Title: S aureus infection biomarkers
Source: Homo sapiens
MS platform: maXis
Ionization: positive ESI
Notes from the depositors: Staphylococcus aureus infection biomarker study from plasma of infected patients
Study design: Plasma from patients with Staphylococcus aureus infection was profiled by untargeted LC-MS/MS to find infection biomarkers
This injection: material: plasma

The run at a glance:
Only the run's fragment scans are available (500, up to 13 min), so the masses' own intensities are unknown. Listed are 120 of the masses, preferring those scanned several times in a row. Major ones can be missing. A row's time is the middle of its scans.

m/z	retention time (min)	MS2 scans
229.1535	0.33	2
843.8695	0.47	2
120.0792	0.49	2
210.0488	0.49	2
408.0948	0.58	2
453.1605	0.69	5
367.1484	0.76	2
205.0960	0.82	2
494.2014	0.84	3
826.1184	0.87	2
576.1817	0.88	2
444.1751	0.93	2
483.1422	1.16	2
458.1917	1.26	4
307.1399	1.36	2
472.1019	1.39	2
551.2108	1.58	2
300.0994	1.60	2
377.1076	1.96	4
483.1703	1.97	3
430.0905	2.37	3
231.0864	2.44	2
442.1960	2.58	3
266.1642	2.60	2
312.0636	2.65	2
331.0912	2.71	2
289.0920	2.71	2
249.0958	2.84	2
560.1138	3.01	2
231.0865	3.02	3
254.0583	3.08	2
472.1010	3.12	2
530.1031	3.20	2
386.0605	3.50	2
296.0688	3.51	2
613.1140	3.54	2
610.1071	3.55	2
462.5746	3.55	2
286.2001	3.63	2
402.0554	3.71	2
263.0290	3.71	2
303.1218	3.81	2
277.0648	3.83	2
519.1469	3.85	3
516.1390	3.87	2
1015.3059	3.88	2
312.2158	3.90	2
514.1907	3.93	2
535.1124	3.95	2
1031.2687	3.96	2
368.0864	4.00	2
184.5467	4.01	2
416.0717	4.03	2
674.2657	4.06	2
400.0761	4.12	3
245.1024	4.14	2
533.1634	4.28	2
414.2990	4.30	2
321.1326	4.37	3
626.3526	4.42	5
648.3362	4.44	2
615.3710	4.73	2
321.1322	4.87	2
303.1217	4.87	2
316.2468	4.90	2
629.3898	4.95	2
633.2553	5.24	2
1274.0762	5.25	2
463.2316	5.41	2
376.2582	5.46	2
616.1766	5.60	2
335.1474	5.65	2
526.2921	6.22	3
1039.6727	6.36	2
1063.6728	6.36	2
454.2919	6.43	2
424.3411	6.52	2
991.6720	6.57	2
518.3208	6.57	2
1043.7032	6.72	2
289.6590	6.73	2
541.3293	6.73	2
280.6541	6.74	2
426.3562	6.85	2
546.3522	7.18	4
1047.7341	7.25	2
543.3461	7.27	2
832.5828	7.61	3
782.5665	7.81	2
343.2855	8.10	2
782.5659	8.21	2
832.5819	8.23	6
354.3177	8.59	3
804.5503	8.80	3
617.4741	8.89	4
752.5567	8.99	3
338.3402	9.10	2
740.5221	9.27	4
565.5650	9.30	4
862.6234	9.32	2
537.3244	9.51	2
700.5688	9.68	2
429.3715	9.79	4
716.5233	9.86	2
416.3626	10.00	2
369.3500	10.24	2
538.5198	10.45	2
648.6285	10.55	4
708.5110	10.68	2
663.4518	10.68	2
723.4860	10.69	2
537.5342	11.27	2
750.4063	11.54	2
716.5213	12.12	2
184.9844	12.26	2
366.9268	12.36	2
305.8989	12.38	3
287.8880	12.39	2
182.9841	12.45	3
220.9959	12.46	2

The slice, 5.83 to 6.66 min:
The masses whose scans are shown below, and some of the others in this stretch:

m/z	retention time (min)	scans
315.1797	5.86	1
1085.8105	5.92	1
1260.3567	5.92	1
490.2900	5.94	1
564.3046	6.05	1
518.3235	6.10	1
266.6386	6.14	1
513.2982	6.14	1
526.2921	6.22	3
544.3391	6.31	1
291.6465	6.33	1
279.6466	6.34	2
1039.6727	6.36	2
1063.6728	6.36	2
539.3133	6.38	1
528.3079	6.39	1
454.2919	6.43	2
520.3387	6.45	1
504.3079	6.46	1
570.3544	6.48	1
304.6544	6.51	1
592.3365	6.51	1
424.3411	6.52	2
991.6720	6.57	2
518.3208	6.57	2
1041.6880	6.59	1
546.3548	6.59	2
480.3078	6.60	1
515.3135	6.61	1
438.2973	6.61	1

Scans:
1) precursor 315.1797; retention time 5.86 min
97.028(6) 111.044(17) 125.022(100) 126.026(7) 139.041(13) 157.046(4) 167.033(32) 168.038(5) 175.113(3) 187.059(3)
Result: Tentative composition C16H27O6+. Confidence 0.59.
Peak formulas, by exact mass: 167.033: C8H7O4+ | 125.022: C6H5O3+ | 111.044: C6H7O2+ | 97.028: C5H5O2+

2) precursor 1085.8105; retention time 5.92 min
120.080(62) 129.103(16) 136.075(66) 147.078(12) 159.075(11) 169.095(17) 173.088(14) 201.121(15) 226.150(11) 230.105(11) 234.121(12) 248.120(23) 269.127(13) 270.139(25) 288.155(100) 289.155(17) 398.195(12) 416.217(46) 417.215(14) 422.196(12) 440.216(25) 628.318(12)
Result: Low-mass fragments fit 159.075 C6H11N2O3+, 136.075 C8H10NO+, 120.080 C8H10N+. Possible markers: 136.075 (tyrosine immonium), 120.080 (phenylalanine immonium).

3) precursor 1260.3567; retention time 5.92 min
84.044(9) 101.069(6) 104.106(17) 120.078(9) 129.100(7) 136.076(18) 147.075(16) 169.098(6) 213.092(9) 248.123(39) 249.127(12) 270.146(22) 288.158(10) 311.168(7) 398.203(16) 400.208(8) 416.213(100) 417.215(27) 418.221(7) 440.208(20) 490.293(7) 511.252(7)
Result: Low-mass fragments fit 104.106 C5H14NO+, 84.044 C4H6NO+. Possible markers: 104.106 (choline).

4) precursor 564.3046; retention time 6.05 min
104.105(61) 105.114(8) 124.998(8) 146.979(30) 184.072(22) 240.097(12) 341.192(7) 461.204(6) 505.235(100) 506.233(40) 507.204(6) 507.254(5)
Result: Ion formula C28H48NNaO7P+; adduct and structure open. This ion alone may not settle the call.

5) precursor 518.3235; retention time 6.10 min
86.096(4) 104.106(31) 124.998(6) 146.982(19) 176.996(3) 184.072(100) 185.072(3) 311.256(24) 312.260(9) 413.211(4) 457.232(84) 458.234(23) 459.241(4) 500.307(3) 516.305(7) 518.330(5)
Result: Ion C26H49NO7P+, likely [M+H]+ of C26H48NO7P; structure open. Confidence 0.84.
Peak formulas, by exact mass: 311.256: C19H35O3+ | 184.072: C5H15NO4P+ | 124.998: C2H6O4P+ | 104.106: C5H14NO+ | 86.096: C5H12N+

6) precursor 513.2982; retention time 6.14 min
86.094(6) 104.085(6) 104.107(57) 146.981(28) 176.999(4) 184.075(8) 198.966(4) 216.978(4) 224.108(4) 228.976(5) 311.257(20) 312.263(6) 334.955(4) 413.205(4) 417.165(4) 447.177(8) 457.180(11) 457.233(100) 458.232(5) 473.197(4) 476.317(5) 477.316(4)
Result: Mass differences fit C4H8 to 457.233. Low-mass fragments fit 104.107 C5H14NO+. Possible markers: 104.107 (choline).

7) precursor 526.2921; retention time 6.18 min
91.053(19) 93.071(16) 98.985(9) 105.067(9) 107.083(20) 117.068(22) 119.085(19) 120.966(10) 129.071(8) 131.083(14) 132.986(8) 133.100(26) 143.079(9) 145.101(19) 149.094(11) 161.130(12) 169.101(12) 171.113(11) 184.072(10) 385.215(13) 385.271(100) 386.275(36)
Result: Ion formula C27H45NO7P+; adduct and structure open. Confidence 0.99. Likely class: Glycerophospholipids.
Peak formulas, by exact mass: 385.271: C25H37O3+ | 184.072: C5H15NO4P+ | 169.101: C13H13+ | 145.101: C11H13+ | 133.100: C10H13+ | 119.085: C9H11+ | 117.068: C9H9+ | 91.053: C7H7+

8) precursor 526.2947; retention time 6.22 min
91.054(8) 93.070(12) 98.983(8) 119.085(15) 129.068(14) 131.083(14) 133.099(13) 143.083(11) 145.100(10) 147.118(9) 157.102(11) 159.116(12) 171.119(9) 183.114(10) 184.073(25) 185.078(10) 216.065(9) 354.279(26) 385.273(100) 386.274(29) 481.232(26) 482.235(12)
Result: Ion formula C27H45NO7P+; adduct and structure open. A better scan would help confirm this. Confidence 0.95.
Peak formulas, by exact mass: 481.232: C25H38O7P+ | 385.273: C25H37O3+ | 354.279: C24H36NO+ | 216.065: C12H10NO3+ | 184.073: C5H15NO4P+ | 183.114: C7H20O3P+ | 159.116: C12H15+ | 145.100: C11H13+ | 119.085: C9H11+ | 98.983: H4O4P+ | 93.070: C7H9+ | 91.054: C7H7+

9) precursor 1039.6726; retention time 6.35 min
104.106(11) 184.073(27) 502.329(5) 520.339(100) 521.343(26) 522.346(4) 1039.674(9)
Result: Tentative composition C52H101N2O14P2+. Some main peaks are unassigned, so the spectrum may be mixed.

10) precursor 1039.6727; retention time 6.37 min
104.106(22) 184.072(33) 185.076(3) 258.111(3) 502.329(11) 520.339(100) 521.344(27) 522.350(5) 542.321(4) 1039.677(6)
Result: Tentative composition C52H101N2O14P2+. Some main peaks are unassigned, so the spectrum may be mixed.

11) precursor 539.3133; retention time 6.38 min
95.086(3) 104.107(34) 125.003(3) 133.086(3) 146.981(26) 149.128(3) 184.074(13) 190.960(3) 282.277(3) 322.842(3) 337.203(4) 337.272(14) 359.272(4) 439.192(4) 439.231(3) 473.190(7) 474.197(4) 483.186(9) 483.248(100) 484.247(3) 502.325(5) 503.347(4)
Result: Mass differences fit C4H8 to 483.248. Low-mass fragments fit 104.107 C5H14NO+. Possible markers: 104.107 (choline).

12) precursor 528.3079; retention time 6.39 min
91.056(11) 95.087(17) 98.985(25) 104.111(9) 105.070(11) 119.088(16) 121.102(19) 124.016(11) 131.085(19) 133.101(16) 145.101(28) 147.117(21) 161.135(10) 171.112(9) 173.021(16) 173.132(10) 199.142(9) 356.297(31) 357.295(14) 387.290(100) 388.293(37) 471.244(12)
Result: Ion formula C27H47NO7P+; adduct and structure open. A better scan would help confirm this.

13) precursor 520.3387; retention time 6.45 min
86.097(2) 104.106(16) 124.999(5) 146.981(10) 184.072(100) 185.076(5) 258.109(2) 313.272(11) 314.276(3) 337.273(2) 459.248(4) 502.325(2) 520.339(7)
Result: A weak lead: LPC 18:2, C26H50NO7P, [M+H]+. Confidence 0.54.
Peak formulas, by exact mass: 520.339: C26H51NO7P+ precursor | 313.272: C19H37O3+ | 184.072: C5H15NO4P+ | 124.999: C2H6O4P+ | 104.106: C5H14NO+

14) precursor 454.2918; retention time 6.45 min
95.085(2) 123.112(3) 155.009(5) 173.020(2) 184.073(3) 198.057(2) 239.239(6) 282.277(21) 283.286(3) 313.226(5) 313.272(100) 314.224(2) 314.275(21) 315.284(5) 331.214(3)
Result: LPE 16:0, C21H44NO7P, [M+H]+; lysophosphatidylethanolamine by its class-specific fragments. Branching and the place of the chain on the backbone are not determined.
Peak formulas, by exact mass: 313.272: C19H37O3+ | 282.277: C18H36NO+ | 155.009: C3H8O5P+

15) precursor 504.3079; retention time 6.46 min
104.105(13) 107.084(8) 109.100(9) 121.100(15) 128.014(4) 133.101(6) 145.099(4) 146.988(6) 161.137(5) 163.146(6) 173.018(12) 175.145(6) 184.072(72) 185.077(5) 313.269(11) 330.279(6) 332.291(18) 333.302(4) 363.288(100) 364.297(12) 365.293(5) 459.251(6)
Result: Ion formula C25H47NO7P+; adduct and structure open. Confidence 0.99.
Peak formulas, by exact mass: 364.297: C19H43NO3P+ | 363.288: C23H39O3+ | 332.291: C22H38NO+ | 184.072: C5H15NO4P+ | 133.101: C10H13+ | 121.100: C9H13+ | 107.084: C8H11+

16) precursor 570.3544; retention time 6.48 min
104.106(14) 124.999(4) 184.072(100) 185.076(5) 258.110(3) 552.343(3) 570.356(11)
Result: Lipid: LPC 22:5 (C30H52NO7P, [M+H]+).
Peak formulas, by exact mass: 570.356: C30H53NO7P+ precursor | 184.072: C5H15NO4P+ | 104.106: C5H14NO+

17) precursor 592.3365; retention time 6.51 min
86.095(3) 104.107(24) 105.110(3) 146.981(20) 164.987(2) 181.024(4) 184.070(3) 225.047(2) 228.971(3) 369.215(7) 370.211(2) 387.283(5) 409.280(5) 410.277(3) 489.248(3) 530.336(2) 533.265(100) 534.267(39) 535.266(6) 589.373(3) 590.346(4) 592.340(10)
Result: Appears at about the same time as scan 16, and together they fit one molecule, C30H52NO7P, as [M+H]+ there and [M+Na]+ here. So this ion is probably C30H52NNaO7P+.

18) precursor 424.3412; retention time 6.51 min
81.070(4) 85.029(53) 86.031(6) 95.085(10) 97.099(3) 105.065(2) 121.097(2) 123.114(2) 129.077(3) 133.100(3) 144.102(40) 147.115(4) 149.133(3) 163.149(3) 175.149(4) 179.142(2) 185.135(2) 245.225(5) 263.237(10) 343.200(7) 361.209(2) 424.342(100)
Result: Lipid CAR 18:2 (C25H46NO4, [M]+); chains and positions are not fixed. Confidence 0.91.
Peak formulas, by exact mass: 424.342: C25H46NO4+ precursor | 263.237: C18H31O+ | 245.225: C18H29+ | 179.142: C12H19O+ | 147.115: C11H15+ | 144.102: C7H14NO2+ | 133.100: C10H13+ | 95.085: C7H11+ | 85.029: C4H5O2+ | 81.070: C6H9+

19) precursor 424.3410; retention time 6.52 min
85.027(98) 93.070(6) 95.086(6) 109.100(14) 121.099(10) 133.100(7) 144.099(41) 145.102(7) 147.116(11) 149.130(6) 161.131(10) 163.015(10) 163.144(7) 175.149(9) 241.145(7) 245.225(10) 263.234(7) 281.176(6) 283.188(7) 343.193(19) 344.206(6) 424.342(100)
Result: Ion formula C25H46NO4+; adduct and structure open. A better scan would help confirm this. Confidence 0.97.
Peak formulas, by exact mass: 424.342: C25H46NO4+ precursor | 283.188: C16H27O4+ | 263.234: C18H31O+ | 245.225: C18H29+ | 161.131: C12H17+ | 147.116: C11H15+ | 133.100: C10H13+ | 109.100: C8H13+ | 95.086: C7H11+ | 93.070: C7H9+ | 85.027: C4H5O2+

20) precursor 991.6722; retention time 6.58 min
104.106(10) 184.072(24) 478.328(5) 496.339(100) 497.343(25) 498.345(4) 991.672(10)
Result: Ion formula C48H101N2O14P2+; adduct and structure open. Confidence 0.98.
Peak formulas, by exact mass: 991.672: C48H101N2O14P2+ precursor | 184.072: C5H15NO4P+ | 104.106: C5H14NO+

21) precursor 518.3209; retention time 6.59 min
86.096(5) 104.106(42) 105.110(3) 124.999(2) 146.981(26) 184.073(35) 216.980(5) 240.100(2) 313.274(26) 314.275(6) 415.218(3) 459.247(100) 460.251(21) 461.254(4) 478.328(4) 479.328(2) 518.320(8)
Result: [M+Na]+ of C24H50NO7P. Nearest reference: LPC 16:0; the fit is partial. Branching and the place of the chain on the backbone are not determined.
Peak formulas, by exact mass: 518.320: C24H50NNaO7P+ precursor | 459.247: C21H41NaO7P+ | 415.218: C19H37NaO6P+ | 146.981: C2H5NaO4P+ | 104.106: C5H14NO+ | 86.096: C5H12N+

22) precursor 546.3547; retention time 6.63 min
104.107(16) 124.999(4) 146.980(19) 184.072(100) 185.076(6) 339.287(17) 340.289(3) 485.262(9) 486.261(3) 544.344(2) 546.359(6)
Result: Likely the lipid LPC 20:3 (C28H52NO7P, [M+H]+). Confidence 0.72.
Peak formulas, by exact mass: 339.287: C21H39O3+ | 184.072: C5H15NO4P+ | 124.999: C2H6O4P+ | 104.107: C5H14NO+

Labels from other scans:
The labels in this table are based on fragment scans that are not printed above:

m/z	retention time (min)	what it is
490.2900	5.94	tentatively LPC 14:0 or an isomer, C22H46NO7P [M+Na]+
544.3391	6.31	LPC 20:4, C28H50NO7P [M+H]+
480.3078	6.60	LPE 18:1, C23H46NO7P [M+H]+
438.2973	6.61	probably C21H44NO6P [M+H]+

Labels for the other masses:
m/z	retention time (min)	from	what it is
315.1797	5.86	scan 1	tentatively C16H27O6+
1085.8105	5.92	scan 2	not assigned
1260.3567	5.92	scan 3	not assigned
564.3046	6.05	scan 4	probably C28H48NNaO7P+
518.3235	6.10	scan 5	probably C26H48NO7P [M+H]+
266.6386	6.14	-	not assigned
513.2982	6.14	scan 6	not assigned
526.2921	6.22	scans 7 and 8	C27H45NO7P+
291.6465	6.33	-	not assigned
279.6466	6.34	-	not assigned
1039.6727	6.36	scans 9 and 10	tentatively C52H101N2O14P2+ (the spectrum may be mixed)
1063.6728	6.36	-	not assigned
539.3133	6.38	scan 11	not assigned
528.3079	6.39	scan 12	probably C27H47NO7P+
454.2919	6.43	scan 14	LPE 16:0, C21H44NO7P [M+H]+
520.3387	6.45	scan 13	tentatively LPC 18:2, C26H50NO7P [M+H]+
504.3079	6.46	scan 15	C25H47NO7P+
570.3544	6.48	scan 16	LPC 22:5, C30H52NO7P [M+H]+
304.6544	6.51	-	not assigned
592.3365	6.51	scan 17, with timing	probably [M+Na]+ of the molecule that gives 570.3544 (LPC 22:5)
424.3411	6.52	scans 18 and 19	CAR 18:2, C25H46NO4 [M]+
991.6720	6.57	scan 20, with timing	probably [2M+H]+ of the molecule that gives 518.3208 (tentatively LPC 16:0 or an isomer)
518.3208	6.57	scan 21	tentatively LPC 16:0 or an isomer, C24H50NO7P [M+Na]+
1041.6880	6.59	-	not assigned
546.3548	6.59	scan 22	likely LPC 20:3, C28H52NO7P [M+H]+
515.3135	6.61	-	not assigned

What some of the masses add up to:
- At 6.48 min, 2 masses probably come from one molecule, LPC 22:5 (C30H52NO7P): 570.3544 [M+H]+ and 592.3365 [M+Na]+.
- At 6.57 min, 2 masses probably come from one molecule, tentatively LPC 16:0 or an isomer (C24H50NO7P): 518.3208 [M+Na]+ and 991.6720 [2M+H]+.